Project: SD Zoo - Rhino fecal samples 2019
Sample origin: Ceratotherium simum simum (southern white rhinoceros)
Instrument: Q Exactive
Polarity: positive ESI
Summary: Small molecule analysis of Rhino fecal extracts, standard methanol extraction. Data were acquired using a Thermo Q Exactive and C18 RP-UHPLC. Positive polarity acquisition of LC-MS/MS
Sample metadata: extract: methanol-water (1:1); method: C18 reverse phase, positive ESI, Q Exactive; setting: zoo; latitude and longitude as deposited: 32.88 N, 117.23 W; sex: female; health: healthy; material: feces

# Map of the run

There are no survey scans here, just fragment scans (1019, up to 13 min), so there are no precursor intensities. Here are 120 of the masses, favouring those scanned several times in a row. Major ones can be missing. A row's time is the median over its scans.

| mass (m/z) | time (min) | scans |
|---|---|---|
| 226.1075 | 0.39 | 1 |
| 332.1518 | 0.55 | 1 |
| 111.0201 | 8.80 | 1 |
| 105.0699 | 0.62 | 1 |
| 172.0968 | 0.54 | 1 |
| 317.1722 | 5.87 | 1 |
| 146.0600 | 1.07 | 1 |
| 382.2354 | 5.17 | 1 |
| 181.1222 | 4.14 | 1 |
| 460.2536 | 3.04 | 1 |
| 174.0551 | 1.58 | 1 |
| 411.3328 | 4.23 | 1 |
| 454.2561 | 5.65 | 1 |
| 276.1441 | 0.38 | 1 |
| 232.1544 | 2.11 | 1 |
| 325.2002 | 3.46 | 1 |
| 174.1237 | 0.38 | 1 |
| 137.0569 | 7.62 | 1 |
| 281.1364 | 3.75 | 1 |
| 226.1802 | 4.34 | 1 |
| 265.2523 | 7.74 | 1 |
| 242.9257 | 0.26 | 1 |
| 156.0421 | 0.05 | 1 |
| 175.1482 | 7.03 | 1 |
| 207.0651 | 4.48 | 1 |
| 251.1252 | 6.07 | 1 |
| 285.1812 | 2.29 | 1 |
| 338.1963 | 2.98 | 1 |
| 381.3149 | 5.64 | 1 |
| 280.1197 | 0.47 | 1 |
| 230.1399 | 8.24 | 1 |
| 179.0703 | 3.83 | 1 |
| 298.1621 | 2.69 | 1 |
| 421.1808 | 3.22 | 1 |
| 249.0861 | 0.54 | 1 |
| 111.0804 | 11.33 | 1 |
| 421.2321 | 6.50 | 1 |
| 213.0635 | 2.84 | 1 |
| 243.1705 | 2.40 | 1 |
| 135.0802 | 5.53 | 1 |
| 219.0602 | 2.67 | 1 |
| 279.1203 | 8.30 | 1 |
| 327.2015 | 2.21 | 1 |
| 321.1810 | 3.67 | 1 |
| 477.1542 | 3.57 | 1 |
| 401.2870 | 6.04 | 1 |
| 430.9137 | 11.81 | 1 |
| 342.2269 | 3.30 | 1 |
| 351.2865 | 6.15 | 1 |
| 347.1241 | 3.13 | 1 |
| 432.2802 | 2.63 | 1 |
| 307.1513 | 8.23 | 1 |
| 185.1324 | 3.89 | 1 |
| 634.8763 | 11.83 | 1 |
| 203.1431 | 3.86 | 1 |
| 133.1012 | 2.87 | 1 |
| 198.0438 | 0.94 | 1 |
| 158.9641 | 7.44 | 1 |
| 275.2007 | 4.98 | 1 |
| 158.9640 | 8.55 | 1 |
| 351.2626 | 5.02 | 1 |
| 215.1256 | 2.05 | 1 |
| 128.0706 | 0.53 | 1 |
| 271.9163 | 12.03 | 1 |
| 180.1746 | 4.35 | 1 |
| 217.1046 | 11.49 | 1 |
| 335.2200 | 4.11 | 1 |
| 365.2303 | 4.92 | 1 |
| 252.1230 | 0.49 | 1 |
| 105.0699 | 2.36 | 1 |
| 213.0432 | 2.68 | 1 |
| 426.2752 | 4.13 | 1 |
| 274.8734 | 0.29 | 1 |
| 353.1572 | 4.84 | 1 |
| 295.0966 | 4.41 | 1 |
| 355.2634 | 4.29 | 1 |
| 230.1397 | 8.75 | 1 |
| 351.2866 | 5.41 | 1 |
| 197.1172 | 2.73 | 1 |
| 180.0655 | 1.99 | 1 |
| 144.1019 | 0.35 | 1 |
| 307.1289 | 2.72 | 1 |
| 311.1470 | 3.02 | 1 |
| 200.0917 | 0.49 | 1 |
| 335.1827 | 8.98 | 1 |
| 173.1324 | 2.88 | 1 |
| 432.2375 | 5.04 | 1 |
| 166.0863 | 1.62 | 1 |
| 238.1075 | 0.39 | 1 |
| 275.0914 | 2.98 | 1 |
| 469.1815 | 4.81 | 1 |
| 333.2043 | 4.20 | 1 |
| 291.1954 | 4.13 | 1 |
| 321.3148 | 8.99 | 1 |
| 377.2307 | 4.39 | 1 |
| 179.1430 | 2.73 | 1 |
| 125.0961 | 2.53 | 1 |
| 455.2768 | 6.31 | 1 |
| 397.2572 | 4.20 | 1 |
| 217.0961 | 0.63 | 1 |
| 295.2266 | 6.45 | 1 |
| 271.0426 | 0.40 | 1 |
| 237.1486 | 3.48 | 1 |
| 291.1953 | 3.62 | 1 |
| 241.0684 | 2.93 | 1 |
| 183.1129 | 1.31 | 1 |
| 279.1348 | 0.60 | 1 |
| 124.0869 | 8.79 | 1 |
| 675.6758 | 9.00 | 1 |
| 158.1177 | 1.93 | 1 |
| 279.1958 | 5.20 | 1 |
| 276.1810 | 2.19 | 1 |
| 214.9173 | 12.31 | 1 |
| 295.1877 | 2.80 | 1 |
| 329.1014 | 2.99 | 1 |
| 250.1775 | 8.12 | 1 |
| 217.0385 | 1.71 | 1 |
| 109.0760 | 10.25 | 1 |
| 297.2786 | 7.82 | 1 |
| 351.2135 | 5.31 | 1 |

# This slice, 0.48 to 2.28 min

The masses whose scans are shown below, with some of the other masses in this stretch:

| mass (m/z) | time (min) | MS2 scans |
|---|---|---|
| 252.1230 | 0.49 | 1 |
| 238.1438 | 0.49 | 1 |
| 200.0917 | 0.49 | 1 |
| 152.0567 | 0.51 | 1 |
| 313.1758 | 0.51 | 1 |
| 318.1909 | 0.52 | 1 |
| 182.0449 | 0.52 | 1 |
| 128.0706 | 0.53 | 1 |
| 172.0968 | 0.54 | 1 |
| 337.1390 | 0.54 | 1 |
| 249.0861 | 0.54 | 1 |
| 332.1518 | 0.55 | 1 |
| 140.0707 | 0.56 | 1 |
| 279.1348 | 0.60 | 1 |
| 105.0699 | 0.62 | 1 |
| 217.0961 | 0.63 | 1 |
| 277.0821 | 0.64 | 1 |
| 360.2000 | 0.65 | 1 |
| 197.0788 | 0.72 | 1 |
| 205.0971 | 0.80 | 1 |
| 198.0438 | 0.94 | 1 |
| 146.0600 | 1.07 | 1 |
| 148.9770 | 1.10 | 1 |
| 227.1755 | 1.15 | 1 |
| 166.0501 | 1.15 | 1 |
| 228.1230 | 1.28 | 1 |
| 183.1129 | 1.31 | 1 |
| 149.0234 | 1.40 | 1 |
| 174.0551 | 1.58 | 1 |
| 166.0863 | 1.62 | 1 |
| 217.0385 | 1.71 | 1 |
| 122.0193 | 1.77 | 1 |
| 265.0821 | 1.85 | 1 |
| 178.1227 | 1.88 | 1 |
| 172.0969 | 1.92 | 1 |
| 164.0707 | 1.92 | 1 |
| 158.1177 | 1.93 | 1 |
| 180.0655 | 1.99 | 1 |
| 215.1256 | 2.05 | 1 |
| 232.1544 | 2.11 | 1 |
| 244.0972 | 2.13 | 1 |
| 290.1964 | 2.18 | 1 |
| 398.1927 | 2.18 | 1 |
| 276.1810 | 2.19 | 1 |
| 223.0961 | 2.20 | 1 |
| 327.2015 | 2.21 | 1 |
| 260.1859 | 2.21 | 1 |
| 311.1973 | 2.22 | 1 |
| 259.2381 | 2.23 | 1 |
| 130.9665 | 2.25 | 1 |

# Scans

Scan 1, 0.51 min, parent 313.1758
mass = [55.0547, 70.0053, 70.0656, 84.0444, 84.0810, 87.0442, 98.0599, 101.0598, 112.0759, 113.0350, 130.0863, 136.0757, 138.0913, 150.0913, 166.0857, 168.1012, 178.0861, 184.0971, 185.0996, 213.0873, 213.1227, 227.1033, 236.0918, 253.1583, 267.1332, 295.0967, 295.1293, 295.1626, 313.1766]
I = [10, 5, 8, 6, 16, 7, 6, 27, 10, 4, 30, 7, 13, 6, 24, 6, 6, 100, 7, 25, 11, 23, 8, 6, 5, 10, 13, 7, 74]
Composition C15H25N2O5+; not identified further. Estimated probability 0.93.
Peaks:
  313.1766: C15H25N2O5+ precursor
  267.1332: C13H19N2O4+ (loss of C2H6O)
  236.0918: C12H14NO4+
  227.1033: C10H15N2O4+ (loss of C5H10O)
  213.1227: C10H17N2O3+
  213.0873: C9H13N2O4+
  184.0971: C9H14NO3+
  178.0861: C10H12NO2+
  168.1012: C9H14NO2+
  166.0857: C9H12NO2+
  150.0913: C9H12NO+
  138.0913: C8H12NO+
  136.0757: C8H10NO+
  130.0863: C6H12NO2+
  113.0350: C4H5N2O2+
  112.0759: C6H10NO+
  101.0598: C5H9O2+
  98.0599: C5H8NO+
  87.0442: C4H7O2+
  84.0810: C5H10N+
  84.0444: C4H6NO+
  70.0656: C4H8N+
  55.0547: C4H7+

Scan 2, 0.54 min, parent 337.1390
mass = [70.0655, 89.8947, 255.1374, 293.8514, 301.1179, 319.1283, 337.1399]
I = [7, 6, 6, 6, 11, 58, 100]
Ion formula probably C16H21N2O6+. Estimated probability 0.51.
Peaks:
  337.1399: C16H21N2O6+ precursor
  319.1283: C16H19N2O5+ (loss of H2O)
  301.1179: C16H17N2O4+ (loss of 2 H2O)
  70.0655: C4H8N+

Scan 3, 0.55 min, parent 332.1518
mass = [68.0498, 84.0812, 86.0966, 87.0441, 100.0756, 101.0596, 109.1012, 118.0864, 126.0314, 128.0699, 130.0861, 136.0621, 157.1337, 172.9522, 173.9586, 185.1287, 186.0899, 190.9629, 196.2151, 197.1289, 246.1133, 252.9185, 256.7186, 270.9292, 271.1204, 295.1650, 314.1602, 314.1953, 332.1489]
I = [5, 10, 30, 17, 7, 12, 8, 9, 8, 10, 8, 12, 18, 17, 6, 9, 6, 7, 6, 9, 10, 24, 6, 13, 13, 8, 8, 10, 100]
Small ions: 136.0621 C5H6N5+, 130.0861 C6H12NO2+, 118.0864 C5H12NO2+, 109.1012 C8H13+, 101.0596 C5H9O2+, 100.0756 C5H10NO+, 87.0441 C4H7O2+, 86.0966 C5H12N+, 84.0812 C5H10N+, 68.0498 C4H6N+. Often a marker: 136.0621 (protonated adenine), 86.0966 (leucine or isoleucine immonium), 84.0812 (lysine or pipecolate immonium); isomers are possible. Formula: undetermined. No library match.

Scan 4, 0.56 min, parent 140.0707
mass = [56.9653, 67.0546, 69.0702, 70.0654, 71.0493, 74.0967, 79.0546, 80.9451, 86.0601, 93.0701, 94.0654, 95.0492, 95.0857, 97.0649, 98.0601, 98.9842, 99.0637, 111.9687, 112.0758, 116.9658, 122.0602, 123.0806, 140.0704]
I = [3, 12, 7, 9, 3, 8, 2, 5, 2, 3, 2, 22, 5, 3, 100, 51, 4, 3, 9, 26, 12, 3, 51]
Composition C7H10NO2+; not identified further. Estimated probability 1.00.
Peaks:
  140.0704: C7H10NO2+ precursor
  122.0602: C7H8NO+ (loss of H2O)
  112.0758: C6H10NO+ (loss of CO)
  98.0601: C5H8NO+ (loss of C2H2O)
  95.0492: C6H7O+ (loss of CH3NO)
  70.0654: C4H8N+ (loss of C3H2O2)
  69.0702: C5H9+ (loss of C2HNO2)
  67.0546: C5H7+ (loss of C2H3NO2)

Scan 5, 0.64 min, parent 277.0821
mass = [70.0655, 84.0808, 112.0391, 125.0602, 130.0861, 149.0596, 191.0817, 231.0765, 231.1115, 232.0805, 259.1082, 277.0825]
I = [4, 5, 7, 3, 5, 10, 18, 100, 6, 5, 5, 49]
Ion C13H13N2O5+, likely [M+H]+ of C13H12N2O5; structure open. Estimated probability 0.75.
Peaks:
  277.0825: C13H13N2O5+ precursor
  231.0765: C12H11N2O3+ (loss of CH2O2)
  191.0817: C10H11N2O2+ (loss of C3H2O3)
  149.0596: C9H9O2+
  112.0391: C5H6NO2+
  70.0655: C4H8N+

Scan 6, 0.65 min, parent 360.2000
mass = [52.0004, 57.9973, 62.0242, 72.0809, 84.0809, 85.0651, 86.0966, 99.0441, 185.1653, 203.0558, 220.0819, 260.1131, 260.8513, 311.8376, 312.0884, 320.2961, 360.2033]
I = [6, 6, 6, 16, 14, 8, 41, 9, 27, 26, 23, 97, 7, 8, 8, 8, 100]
Small ions: 99.0441 C5H7O2+, 86.0966 C5H12N+, 85.0651 C5H9O+, 84.0809 C5H10N+, 72.0809 C4H10N+. Often a marker: 86.0966 (leucine or isoleucine immonium); isomers are possible. Formula: undetermined. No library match.

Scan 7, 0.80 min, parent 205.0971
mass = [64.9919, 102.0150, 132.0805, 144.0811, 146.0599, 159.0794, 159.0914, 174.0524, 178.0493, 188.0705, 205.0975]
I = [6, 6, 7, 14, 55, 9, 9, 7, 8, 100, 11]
[M+H]+, C11H12N2O2, NC(Cc1c[nH]c2ccccc12)C(=O)O, Tryptophan [level 2] Alternative with the same formula: O=C(O)CNCc1c[nH]c2ccccc12.
Peaks:
  205.0975: C11H13N2O2+ precursor
  188.0705: C11H10NO2+ (loss of NH3)
  159.0914: C10H11N2+ (loss of CH2O2)
  146.0599: C9H8NO+ (loss of C2H5NO)
  144.0811: C10H10N+ (loss of CH3NO2)
  132.0805: C9H10N+ (loss of C2H3NO2)

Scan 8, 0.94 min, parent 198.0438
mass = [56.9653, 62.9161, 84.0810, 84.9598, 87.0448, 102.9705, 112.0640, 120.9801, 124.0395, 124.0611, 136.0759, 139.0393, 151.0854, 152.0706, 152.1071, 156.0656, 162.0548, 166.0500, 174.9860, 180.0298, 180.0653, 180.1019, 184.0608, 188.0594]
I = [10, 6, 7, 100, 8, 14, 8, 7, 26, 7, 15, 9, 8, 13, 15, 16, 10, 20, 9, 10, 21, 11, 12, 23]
Probably not a sample metabolite as such: calcium adduct ion, CaC7H12NO3+. Estimated probability 0.63.

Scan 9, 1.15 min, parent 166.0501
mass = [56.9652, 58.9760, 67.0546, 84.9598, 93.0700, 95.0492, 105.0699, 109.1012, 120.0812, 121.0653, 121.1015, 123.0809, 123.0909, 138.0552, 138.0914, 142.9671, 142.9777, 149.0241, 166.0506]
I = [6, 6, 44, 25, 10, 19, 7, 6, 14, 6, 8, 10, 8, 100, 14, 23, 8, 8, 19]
Composition C8H8NO3+; not identified further. Estimated probability 0.98.
Peaks:
  166.0506: C8H8NO3+ precursor
  149.0241: C8H5O3+ (loss of NH3)
  138.0552: C7H8NO2+ (loss of CO)
  95.0492: C6H7O+ (loss of C2HNO2)
  67.0546: C5H7+ (loss of C3HNO3)

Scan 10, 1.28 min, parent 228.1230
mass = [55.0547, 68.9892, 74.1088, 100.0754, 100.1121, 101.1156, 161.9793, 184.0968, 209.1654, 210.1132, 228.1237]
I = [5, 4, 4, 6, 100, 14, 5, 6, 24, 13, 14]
Ion C11H18NO4+, likely [M+H]+ of C11H17NO4; structure open. Estimated probability 0.80.
Peaks:
  228.1237: C11H18NO4+ precursor
  210.1132: C11H16NO3+ (loss of H2O)
  184.0968: C9H14NO3+ (loss of C2H4O)
  100.1121: C6H14N+
  100.0754: C5H10NO+
  55.0547: C4H7+

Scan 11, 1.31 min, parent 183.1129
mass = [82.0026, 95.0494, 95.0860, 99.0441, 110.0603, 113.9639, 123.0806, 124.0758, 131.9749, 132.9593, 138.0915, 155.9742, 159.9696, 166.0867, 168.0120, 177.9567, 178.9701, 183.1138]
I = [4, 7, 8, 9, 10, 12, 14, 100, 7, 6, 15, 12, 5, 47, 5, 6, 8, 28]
Composition C9H15N2O2+; not identified further. Estimated probability 1.00.
Peaks:
  183.1138: C9H15N2O2+ precursor
  166.0867: C9H12NO2+ (loss of NH3)
  138.0915: C8H12NO+ (loss of CH3NO)
  124.0758: C7H10NO+ (loss of C2H5NO)
  123.0806: C8H11O+ (loss of CH4N2O)
  110.0603: C6H8NO+ (loss of C3H7NO)
  99.0441: C5H7O2+ (loss of C4H8N2)
  95.0860: C7H11+ (loss of C2H4N2O2)
  95.0494: C6H7O+ (loss of C3H8N2O)

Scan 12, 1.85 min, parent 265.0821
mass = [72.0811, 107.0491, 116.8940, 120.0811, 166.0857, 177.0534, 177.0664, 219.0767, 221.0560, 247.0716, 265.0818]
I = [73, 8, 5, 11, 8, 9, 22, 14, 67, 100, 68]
Ion formula probably C12H13N2O5+. Estimated probability 0.64.
Peaks:
  265.0818: C12H13N2O5+ precursor
  247.0716: C12H11N2O4+ (loss of H2O)
  221.0560: C10H9N2O4+ (loss of C2H4O)
  219.0767: C11H11N2O3+ (loss of CH2O2)
  177.0664: C9H9N2O2+ (loss of C3H4O3)
  166.0857: C9H12NO2+ (loss of C3HNO3)
  120.0811: C8H10N+
  107.0491: C7H7O+

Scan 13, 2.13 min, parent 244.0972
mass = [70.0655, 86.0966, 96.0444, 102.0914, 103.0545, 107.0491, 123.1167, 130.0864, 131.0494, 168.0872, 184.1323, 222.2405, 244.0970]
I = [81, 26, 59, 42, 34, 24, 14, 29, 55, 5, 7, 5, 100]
Ion formula probably C14H14NO3+. Estimated probability 0.86.
Peaks:
  244.0970: C14H14NO3+ precursor
  131.0494: C9H7O+
  107.0491: C7H7O+
  103.0545: C8H7+
  96.0444: C5H6NO+
  70.0655: C4H8N+

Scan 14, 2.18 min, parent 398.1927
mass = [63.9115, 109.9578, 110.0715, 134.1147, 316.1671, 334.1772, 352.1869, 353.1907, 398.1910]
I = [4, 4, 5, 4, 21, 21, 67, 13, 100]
Losses from the precursor: CH2O2 to 352.1869, CH2O2 + H2O to 334.1772. Small ions: 110.0715 C5H8N3+. Formula: undetermined. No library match.

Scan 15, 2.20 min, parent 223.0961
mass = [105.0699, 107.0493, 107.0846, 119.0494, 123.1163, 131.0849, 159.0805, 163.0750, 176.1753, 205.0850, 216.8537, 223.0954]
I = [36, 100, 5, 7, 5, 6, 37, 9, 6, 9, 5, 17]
Ion C12H15O4+, likely [M+H]+ of C12H14O4; structure open. Estimated probability 0.86.
Peaks:
  223.0954: C12H15O4+ precursor
  205.0850: C12H13O3+ (loss of H2O)
  163.0750: C10H11O2+ (loss of C2H4O2)
  159.0805: C11H11O+ (loss of CH2O2 + H2O)
  131.0849: C10H11+ (loss of C2H4O4)
  123.1163: C9H15+ (loss of C3O4)
  119.0494: C8H7O+
  107.0846: C8H11+
  107.0493: C7H7O+
  105.0699: C8H9+

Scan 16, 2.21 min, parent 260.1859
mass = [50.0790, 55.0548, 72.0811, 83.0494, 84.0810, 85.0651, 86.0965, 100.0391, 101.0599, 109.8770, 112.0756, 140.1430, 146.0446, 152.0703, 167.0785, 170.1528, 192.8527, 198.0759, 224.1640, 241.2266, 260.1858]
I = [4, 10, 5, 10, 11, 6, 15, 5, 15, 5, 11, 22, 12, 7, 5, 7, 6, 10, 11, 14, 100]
Ion formula probably C13H26NO4+. A better scan would help confirm this. Estimated probability 0.76.
Peaks:
  260.1858: C13H26NO4+ precursor
  224.1640: C13H22NO2+ (loss of 2 H2O)
  146.0446: C5H8NO4+
  140.1430: C9H18N+
  112.0756: C6H10NO+
  101.0599: C5H9O2+
  100.0391: C4H6NO2+
  86.0965: C5H12N+
  85.0651: C5H9O+
  84.0810: C5H10N+
  83.0494: C5H7O+
  72.0811: C4H10N+
  55.0548: C4H7+

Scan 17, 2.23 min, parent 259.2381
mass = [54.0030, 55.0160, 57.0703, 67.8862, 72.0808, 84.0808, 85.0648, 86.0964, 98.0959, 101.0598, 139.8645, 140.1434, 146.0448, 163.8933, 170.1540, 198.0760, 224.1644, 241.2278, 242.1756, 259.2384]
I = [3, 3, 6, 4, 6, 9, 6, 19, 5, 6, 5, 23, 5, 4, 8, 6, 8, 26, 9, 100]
Ion C14H31N2O2+, likely [M+H]+ of C14H30N2O2; structure open. Estimated probability 0.83.
Peaks:
  259.2384: C14H31N2O2+ precursor
  241.2278: C14H29N2O+ (loss of H2O)
  170.1540: C10H20NO+ (loss of C4H11NO)
  140.1434: C9H18N+
  101.0598: C5H9O2+
  98.0959: C6H12N+
  86.0964: C5H12N+
  85.0648: C5H9O+
  84.0808: C5H10N+
  72.0808: C4H10N+
  57.0703: C4H9+

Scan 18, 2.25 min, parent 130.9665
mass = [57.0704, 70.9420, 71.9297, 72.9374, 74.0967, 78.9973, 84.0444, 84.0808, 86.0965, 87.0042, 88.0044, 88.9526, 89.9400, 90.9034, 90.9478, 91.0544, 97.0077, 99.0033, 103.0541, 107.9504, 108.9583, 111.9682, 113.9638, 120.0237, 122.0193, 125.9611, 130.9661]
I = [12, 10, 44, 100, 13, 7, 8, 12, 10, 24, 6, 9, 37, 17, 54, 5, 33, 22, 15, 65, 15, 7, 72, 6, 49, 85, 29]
Probably not a sample metabolite as such: iron adduct ion, FeC2H5NO2+. Estimated probability 0.97.

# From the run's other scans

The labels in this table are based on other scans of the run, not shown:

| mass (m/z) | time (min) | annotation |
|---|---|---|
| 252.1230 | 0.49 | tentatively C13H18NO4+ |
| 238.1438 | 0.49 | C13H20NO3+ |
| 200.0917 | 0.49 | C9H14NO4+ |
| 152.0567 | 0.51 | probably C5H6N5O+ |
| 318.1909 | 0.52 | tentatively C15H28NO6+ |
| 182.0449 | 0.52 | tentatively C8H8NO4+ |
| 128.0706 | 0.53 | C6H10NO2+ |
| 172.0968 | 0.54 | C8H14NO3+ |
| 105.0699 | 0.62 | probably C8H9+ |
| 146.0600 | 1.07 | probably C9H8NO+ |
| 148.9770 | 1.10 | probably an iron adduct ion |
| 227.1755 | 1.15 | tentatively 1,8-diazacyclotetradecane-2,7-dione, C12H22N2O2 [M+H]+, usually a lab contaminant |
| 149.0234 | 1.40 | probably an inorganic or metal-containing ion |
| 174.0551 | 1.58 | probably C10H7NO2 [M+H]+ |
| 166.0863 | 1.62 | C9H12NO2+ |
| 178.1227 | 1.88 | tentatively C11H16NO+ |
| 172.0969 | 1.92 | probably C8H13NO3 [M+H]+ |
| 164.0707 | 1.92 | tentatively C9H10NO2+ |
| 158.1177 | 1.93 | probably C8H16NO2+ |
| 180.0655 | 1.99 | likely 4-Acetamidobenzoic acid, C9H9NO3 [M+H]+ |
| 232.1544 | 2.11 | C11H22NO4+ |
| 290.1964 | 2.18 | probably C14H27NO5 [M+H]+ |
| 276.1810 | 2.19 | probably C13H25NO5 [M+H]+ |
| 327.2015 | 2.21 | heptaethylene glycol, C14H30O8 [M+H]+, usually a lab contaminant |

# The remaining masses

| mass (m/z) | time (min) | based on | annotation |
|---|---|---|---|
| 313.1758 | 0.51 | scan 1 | C15H25N2O5+ |
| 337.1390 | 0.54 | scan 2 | tentatively C16H21N2O6+ |
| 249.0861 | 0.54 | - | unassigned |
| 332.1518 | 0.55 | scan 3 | unassigned |
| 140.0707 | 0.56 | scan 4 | C7H10NO2+ |
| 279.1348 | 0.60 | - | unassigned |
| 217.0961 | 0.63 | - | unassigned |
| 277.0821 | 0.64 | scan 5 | probably C13H12N2O5 [M+H]+ |
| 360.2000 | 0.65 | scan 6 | unassigned |
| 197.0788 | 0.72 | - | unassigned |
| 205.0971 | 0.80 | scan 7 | putatively Tryptophan or an isomer, C11H12N2O2 [M+H]+ |
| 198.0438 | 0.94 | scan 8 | probably a calcium adduct ion |
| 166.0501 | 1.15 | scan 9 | C8H8NO3+ |
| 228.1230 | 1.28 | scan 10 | probably C11H17NO4 [M+H]+ |
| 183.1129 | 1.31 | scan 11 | C9H15N2O2+ |
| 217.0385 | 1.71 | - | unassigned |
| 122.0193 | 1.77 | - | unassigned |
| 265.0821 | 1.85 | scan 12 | tentatively C12H13N2O5+ |
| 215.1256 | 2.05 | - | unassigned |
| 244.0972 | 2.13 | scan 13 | tentatively C14H14NO3+ |
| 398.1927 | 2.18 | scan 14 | unassigned |
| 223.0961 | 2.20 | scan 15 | probably C12H14O4 [M+H]+ |
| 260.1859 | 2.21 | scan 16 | tentatively C13H26NO4+ |
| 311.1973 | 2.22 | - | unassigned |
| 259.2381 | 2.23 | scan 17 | probably C14H30N2O2 [M+H]+ |
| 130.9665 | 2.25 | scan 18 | probably an iron adduct ion |